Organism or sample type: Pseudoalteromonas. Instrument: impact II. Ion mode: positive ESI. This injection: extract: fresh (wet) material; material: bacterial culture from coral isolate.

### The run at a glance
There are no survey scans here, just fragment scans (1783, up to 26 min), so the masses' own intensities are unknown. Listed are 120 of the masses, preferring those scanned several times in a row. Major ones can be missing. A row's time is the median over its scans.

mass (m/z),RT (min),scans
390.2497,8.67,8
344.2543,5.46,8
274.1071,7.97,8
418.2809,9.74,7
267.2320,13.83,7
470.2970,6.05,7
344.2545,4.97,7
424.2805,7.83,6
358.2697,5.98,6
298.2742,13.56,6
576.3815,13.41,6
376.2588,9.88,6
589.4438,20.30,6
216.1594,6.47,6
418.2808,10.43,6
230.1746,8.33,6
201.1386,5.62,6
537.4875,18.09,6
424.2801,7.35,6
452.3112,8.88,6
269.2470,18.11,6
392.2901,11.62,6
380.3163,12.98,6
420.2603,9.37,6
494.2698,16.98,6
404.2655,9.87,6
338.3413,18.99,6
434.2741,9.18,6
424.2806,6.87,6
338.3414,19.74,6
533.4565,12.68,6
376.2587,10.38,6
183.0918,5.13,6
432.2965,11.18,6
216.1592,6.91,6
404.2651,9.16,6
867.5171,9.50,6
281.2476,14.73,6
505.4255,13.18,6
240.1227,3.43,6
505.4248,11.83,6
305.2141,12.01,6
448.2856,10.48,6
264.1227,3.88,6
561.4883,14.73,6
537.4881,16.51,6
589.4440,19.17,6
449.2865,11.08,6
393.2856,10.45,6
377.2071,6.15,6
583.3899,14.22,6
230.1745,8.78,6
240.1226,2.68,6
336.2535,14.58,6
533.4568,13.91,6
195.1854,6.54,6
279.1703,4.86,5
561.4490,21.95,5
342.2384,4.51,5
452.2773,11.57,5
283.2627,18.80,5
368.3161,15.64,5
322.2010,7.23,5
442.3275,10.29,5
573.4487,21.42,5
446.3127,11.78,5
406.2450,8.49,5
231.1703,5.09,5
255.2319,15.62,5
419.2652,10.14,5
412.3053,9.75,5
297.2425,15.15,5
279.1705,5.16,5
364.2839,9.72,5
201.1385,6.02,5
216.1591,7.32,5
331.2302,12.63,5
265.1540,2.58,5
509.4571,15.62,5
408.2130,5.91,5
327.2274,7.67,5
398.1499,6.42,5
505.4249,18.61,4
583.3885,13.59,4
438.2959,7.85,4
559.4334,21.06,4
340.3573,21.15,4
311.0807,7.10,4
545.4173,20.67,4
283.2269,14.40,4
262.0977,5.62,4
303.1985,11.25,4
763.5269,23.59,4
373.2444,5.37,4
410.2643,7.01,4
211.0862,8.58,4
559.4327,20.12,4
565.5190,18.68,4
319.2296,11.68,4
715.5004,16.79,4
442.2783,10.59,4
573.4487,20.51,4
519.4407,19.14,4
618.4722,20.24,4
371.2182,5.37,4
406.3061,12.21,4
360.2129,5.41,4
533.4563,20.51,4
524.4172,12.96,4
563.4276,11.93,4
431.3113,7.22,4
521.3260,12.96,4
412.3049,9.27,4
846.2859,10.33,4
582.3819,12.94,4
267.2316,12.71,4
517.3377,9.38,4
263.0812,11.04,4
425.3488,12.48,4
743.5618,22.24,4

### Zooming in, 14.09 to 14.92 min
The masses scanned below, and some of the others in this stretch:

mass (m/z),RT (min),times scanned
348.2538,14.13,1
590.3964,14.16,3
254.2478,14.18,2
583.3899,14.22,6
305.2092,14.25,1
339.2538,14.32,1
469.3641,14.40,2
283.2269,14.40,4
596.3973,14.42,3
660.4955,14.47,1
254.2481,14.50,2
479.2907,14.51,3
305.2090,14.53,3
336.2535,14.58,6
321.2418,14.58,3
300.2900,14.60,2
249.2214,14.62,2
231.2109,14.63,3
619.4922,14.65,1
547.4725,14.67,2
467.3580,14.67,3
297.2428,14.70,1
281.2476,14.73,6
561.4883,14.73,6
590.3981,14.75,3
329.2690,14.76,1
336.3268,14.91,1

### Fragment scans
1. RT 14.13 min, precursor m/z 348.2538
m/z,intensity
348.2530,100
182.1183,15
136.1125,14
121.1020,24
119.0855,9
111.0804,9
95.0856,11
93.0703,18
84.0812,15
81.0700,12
Fragments: 121.1020 C9H13+, 93.0703 C7H9+. Composition C21H34NO3+; not identified further.

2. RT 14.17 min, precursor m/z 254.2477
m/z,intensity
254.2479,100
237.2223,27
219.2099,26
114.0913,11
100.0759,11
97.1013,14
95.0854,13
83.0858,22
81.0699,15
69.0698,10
Fragment formulas: 237.2223 C16H29O+, 219.2099 C16H27+, 83.0858 C6H11+, 81.0699 C6H9+. Ion C16H32NO+, likely [M+H]+ of C16H31NO; structure open. Class: Fatty Acyls.

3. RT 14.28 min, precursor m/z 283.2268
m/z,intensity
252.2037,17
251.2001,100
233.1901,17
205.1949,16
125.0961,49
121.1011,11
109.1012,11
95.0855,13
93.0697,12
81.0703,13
Fragments: 251.2001 C16H27O2+, 125.0961 C8H13O+. Composition C17H31O3+; not identified further.

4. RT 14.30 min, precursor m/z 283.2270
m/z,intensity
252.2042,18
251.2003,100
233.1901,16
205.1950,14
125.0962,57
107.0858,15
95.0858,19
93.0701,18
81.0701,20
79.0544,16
Assigned ions: 251.2003 C16H27O2+, 125.0962 C8H13O+, 81.0701 C6H9+. Composition C17H31O3+; not identified further. Class: Fatty Acyls.

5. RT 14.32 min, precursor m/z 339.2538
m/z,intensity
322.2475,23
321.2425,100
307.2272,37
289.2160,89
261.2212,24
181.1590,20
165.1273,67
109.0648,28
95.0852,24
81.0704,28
Fragments: 321.2425 C20H33O3+, 289.2160 C19H29O2+. Composition C20H35O4+; not identified further.

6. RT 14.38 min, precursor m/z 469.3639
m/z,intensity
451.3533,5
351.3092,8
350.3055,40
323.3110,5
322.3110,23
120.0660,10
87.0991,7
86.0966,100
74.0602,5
Fragment formulas: 451.3533 C26H47N2O4+, 350.3055 C22H40NO2+, 322.3110 C21H40NO+, 120.0660 C4H10NO3+, 86.0966 C5H12N+, 74.0602 C3H8NO+. Ion C26H49N2O5+, likely [M+H]+ of C26H48N2O5; structure open.
Ranked candidates for C26H48N2O5 [M+H]+: CCCCCCC=CCCCCCCCC(=O)NC(C(=O)NC(C(=O)O)C(C)O)C(C)CC (in silico), p=10% | CCCCCCC=CCCCCCCCC(=O)NC(CC(C)C)C(=O)NC(C(=O)O)C(C)O (in silico), p=3% | none of these, p=87%

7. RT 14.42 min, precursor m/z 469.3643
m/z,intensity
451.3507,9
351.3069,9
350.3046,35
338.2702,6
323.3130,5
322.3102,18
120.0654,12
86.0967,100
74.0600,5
Assigned product ions: 350.3046 C22H40NO2+, 338.2702 C20H36NO3+, 322.3102 C21H40NO+, 120.0654 C4H10NO3+, 86.0967 C5H12N+, 74.0600 C3H8NO+. Ion C26H49N2O5+, likely [M+H]+ of C26H48N2O5; structure open.
Ranked candidates for C26H48N2O5 [M+H]+: CCCCCCC=CCCCCCCCC(=O)NC(C(=O)NC(C(=O)O)C(C)O)C(C)CC (in silico), p=10% | CCCCCCC=CCCCCCCCC(=O)NC(CC(C)C)C(=O)NC(C(=O)O)C(C)O (in silico), p=3% | none of these, p=87%

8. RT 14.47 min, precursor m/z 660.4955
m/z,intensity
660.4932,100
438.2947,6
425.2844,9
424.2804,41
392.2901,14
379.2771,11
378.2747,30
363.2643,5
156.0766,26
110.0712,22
By mass alone: 156.0766 C6H10N3O2+, 110.0712 C5H8N3+. No formula scored well. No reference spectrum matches.

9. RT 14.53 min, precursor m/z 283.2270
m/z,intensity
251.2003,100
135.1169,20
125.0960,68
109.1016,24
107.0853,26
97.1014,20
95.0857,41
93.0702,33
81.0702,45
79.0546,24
Fragments: 251.2003 C16H27O2+, 125.0960 C8H13O+, 95.0857 C7H11+, 81.0702 C6H9+. Composition C17H31O3+; not identified further.

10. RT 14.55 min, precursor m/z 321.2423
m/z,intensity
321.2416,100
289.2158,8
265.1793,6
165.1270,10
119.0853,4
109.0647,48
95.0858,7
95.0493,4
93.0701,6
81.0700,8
Fragments: 289.2158 C19H29O2+, 165.1270 C11H17O+, 109.0647 C7H9O+, 95.0858 C7H11+, 93.0701 C7H9+, 81.0700 C6H9+. Level 3: related to FA 18:3 methyl ester, with +CO (+27.9949 Da). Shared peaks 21, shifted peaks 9. That gives C20H32O3 ([M+H]+). The link is tentative.

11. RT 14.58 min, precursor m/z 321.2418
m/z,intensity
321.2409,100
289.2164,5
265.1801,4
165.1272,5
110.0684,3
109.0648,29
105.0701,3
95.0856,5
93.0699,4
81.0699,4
Composition C20H33O3+; not identified further.

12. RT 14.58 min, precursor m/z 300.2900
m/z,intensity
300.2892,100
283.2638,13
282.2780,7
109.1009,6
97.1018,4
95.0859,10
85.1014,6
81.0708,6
Fragment formulas: 283.2638 C18H35O2+, 95.0859 C7H11+. Composition C18H38NO2+; not identified further.

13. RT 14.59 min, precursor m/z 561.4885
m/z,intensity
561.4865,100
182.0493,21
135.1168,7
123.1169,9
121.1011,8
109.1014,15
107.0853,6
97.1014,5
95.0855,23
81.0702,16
Fragments: 123.1169 C9H15+, 109.1014 C8H13+, 95.0855 C7H11+, 81.0702 C6H9+. Composition C36H65O4+; not identified further.
Ranked candidates for C36H66O5 [M+H-H2O]+: CCCCCCC(O)CC=CCCCCCCCC(=O)OC(=O)CCCCCCCC=CCC(O)CCCCCC, p=4% | CCCCCC=CCC(CCCCCCCCC(=O)O)OC(CC=CCCCCC)CCCCCCCCC(=O)O, p=4% | CCCCCCC(CC=CCCCCCCCC(=O)O)OC(CC=CCCCCCCCC(=O)O)CCCCCC, p=4% | CCCCCCC(O)CC=CCCCCCCCC(=O)OC(CC=CCCCCCCCC(=O)O)CCCCCC, p=3% | none of these, p=85%

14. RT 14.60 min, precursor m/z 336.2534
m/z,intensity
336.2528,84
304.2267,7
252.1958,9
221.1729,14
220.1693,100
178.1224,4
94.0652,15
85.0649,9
Fragment formulas: 304.2267 C19H30NO2+, 252.1958 C15H26NO2+, 220.1693 C14H22NO+, 178.1224 C11H16NO+, 94.0652 C6H8N+, 85.0649 C5H9O+. Ion C20H34NO3+, likely [M+H]+ of C20H33NO3; structure open.

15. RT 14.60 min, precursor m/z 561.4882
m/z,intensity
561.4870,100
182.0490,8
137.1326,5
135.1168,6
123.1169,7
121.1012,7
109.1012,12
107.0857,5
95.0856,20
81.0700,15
Assigned product ions: 109.1012 C8H13+, 95.0856 C7H11+, 81.0700 C6H9+. Composition C36H65O4+; not identified further.

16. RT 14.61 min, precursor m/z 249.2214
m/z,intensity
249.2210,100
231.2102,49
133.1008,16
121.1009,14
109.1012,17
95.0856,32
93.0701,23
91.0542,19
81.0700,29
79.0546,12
Assigned ions: 231.2102 C17H27+, 109.1012 C8H13+, 95.0856 C7H11+, 93.0701 C7H9+, 91.0542 C7H7+, 81.0700 C6H9+. Composition C17H29O+; not identified further.

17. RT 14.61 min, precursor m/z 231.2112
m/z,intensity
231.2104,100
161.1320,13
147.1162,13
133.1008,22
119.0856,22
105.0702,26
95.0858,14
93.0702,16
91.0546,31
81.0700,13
Fragments: 133.1008 C10H13+, 119.0856 C9H11+, 105.0702 C8H9+, 95.0858 C7H11+, 93.0702 C7H9+, 91.0546 C7H7+. Composition C17H27+; not identified further.

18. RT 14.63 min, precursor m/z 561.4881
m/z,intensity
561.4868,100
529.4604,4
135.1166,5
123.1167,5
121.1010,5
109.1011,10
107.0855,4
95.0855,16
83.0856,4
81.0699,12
Fragments: 135.1166 C10H15+, 123.1167 C9H15+, 121.1010 C9H13+, 109.1011 C8H13+, 95.0855 C7H11+, 81.0699 C6H9+. Composition C36H65O4+; not identified further.

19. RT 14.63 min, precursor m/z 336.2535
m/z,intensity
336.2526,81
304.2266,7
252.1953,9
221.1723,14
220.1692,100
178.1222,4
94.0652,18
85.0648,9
Assigned ions: 252.1953 C15H26NO2+, 220.1692 C14H22NO+, 94.0652 C6H8N+. Ion C20H34NO3+, likely [M+H]+ of C20H33NO3; structure open.

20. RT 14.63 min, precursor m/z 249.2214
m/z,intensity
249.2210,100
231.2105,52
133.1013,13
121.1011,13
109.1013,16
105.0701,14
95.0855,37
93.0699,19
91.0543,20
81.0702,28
Composition C17H29O+; not identified further.

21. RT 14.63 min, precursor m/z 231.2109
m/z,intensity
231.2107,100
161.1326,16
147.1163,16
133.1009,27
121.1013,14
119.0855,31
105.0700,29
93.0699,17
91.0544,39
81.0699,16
Fragment formulas: 119.0855 C9H11+, 105.0700 C8H9+, 91.0544 C7H7+. Composition C17H27+; not identified further.

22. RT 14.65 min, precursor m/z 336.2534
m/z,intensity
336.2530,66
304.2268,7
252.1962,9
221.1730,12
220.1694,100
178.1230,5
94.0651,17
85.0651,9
Peaks explained: 220.1694 C14H22NO+, 94.0651 C6H8N+. Ion C20H34NO3+, likely [M+H]+ of C20H33NO3; structure open.

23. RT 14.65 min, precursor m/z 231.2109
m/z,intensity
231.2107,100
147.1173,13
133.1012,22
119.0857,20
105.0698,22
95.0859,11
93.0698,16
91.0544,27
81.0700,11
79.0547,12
Peaks explained: 105.0698 C8H9+, 91.0544 C7H7+. Composition C17H27+; not identified further.

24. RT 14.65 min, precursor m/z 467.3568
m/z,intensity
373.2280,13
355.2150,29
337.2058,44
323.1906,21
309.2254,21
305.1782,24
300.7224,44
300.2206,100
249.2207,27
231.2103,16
No formula scored well. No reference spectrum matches.

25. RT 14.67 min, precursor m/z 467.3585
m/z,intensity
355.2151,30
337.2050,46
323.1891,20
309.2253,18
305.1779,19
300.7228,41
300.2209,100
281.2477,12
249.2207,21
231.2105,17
No formula scored well. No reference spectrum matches.

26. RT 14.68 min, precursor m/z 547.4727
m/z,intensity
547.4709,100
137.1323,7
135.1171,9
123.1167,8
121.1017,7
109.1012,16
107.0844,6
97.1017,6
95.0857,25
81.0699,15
Fragment formulas: 137.1323 C10H17+, 135.1171 C10H15+, 123.1167 C9H15+, 109.1012 C8H13+, 95.0857 C7H11+, 81.0699 C6H9+. Composition C35H63O4+; not identified further.

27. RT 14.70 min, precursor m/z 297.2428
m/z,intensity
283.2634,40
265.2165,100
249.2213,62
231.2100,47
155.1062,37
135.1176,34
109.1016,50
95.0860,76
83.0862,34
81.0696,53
Composition C18H33O3+; not identified further.

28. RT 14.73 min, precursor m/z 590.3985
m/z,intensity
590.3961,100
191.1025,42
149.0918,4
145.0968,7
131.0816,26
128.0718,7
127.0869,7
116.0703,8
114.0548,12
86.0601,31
By mass alone: 145.0968 C6H13N2O2+, 131.0816 C5H11N2O2+, 116.0703 C5H10NO2+, 114.0548 C5H8NO2+, 86.0601 C4H8NO+. No formula scored well. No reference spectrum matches.

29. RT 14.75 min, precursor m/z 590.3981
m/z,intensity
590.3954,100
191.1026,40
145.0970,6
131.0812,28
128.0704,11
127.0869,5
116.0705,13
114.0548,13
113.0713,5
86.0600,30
By mass alone: 131.0812 C5H11N2O2+, 128.0704 C6H10NO2+, 116.0705 C5H10NO2+, 114.0548 C5H8NO2+, 86.0600 C4H8NO+. No formula scored well. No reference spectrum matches.

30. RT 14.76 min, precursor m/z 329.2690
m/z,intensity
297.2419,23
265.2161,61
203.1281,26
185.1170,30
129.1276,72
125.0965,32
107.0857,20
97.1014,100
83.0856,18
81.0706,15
Assigned product ions: 265.2161 C17H29O2+, 129.1276 C8H17O+, 97.1014 C7H13+. Ion C19H37O4+, likely [M+H]+ of C19H36O4; structure open. Class: Fatty Acyls.
Ranked candidates for C19H36O4 [M+H]+: CCCCCCC(CC(=O)CCCCCCCC(=O)OC)OC (in silico), p=15% | none of these, p=85%

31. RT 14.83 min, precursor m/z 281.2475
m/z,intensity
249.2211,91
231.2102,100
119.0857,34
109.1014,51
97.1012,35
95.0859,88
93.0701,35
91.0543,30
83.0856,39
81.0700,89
Losses from the precursor: CH4O to 249.2211. Assigned ions: 249.2211 C17H29O+, 231.2102 C17H27+, 95.0859 C7H11+, 81.0700 C6H9+. A weak lead: FA 17:2 methyl ester, C18H32O2, [M+H]+.

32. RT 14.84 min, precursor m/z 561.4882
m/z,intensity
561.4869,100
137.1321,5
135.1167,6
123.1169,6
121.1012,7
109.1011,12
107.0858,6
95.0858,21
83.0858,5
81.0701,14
Comes out with scan 31, and the two masses fit one molecule, C18H32O2, as [M+H]+ there and [2M+H]+ here. The ion is then C36H65O4+.

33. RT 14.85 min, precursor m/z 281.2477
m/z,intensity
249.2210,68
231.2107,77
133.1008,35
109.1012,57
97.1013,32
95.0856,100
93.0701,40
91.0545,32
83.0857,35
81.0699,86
Losses from the precursor: CH4O to 249.2210. Peaks explained: 249.2210 C17H29O+, 231.2107 C17H27+, 95.0856 C7H11+, 81.0699 C6H9+. A weak lead: FA 17:2 methyl ester, C18H32O2, [M+H]+.

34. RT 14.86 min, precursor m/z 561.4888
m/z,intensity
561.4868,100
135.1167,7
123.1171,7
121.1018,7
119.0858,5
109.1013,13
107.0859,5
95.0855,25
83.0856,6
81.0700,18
Comes out with scan 31, and together they fit one molecule, C18H32O2, as [M+H]+ there and [2M+H]+ here. The ion is then C36H65O4+.

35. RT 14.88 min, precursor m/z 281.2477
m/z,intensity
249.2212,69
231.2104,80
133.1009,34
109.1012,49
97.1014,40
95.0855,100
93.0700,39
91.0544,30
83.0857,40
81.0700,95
Losses from the precursor: CH4O to 249.2212. Assigned ions: 95.0855 C7H11+, 81.0700 C6H9+. A weak lead: FA 17:2 methyl ester, C18H32O2, [M+H]+.

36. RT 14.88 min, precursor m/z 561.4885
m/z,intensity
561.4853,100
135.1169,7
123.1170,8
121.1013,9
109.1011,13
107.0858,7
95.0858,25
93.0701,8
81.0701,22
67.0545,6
Comes out with scan 31, and the two masses fit one molecule, C18H32O2, as [M+H]+ there and [2M+H]+ here. That would make the ion C36H65O4+.

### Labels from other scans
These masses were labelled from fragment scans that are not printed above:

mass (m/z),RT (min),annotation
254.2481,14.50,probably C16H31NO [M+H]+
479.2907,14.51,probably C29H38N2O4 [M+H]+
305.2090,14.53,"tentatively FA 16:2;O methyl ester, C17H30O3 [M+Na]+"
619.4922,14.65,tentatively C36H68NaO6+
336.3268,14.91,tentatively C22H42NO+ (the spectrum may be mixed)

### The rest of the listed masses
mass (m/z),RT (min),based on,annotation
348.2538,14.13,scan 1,C21H34NO3+
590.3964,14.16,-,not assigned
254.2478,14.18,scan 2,probably C16H31NO [M+H]+
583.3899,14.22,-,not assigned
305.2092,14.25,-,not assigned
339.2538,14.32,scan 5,C20H35O4+
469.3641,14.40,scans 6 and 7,probably C26H48N2O5 [M+H]+
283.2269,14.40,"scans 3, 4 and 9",C17H31O3+
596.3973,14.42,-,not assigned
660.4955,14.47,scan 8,not assigned
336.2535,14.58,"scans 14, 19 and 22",probably C20H33NO3 [M+H]+
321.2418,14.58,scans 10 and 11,probably C20H32O3 [M+H]+
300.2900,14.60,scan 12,C18H38NO2+
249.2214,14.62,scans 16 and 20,C17H29O+
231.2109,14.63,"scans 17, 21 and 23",C17H27+
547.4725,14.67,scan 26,C35H63O4+
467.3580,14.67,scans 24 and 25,not assigned
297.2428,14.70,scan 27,C18H33O3+
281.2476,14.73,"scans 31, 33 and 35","tentatively FA 17:2 methyl ester, C18H32O2 [M+H]+"
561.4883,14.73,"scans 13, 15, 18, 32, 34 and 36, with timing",probably [2M+H]+ of the molecule that gives 281.2476 (tentatively FA 17:2 methyl ester)
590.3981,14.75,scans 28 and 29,not assigned
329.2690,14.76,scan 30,probably C19H36O4 [M+H]+

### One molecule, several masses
- At 14.73 min, 2 masses probably come from one molecule, tentatively FA 17:2 methyl ester (C18H32O2): 281.2476 [M+H]+ and 561.4883 [2M+H]+.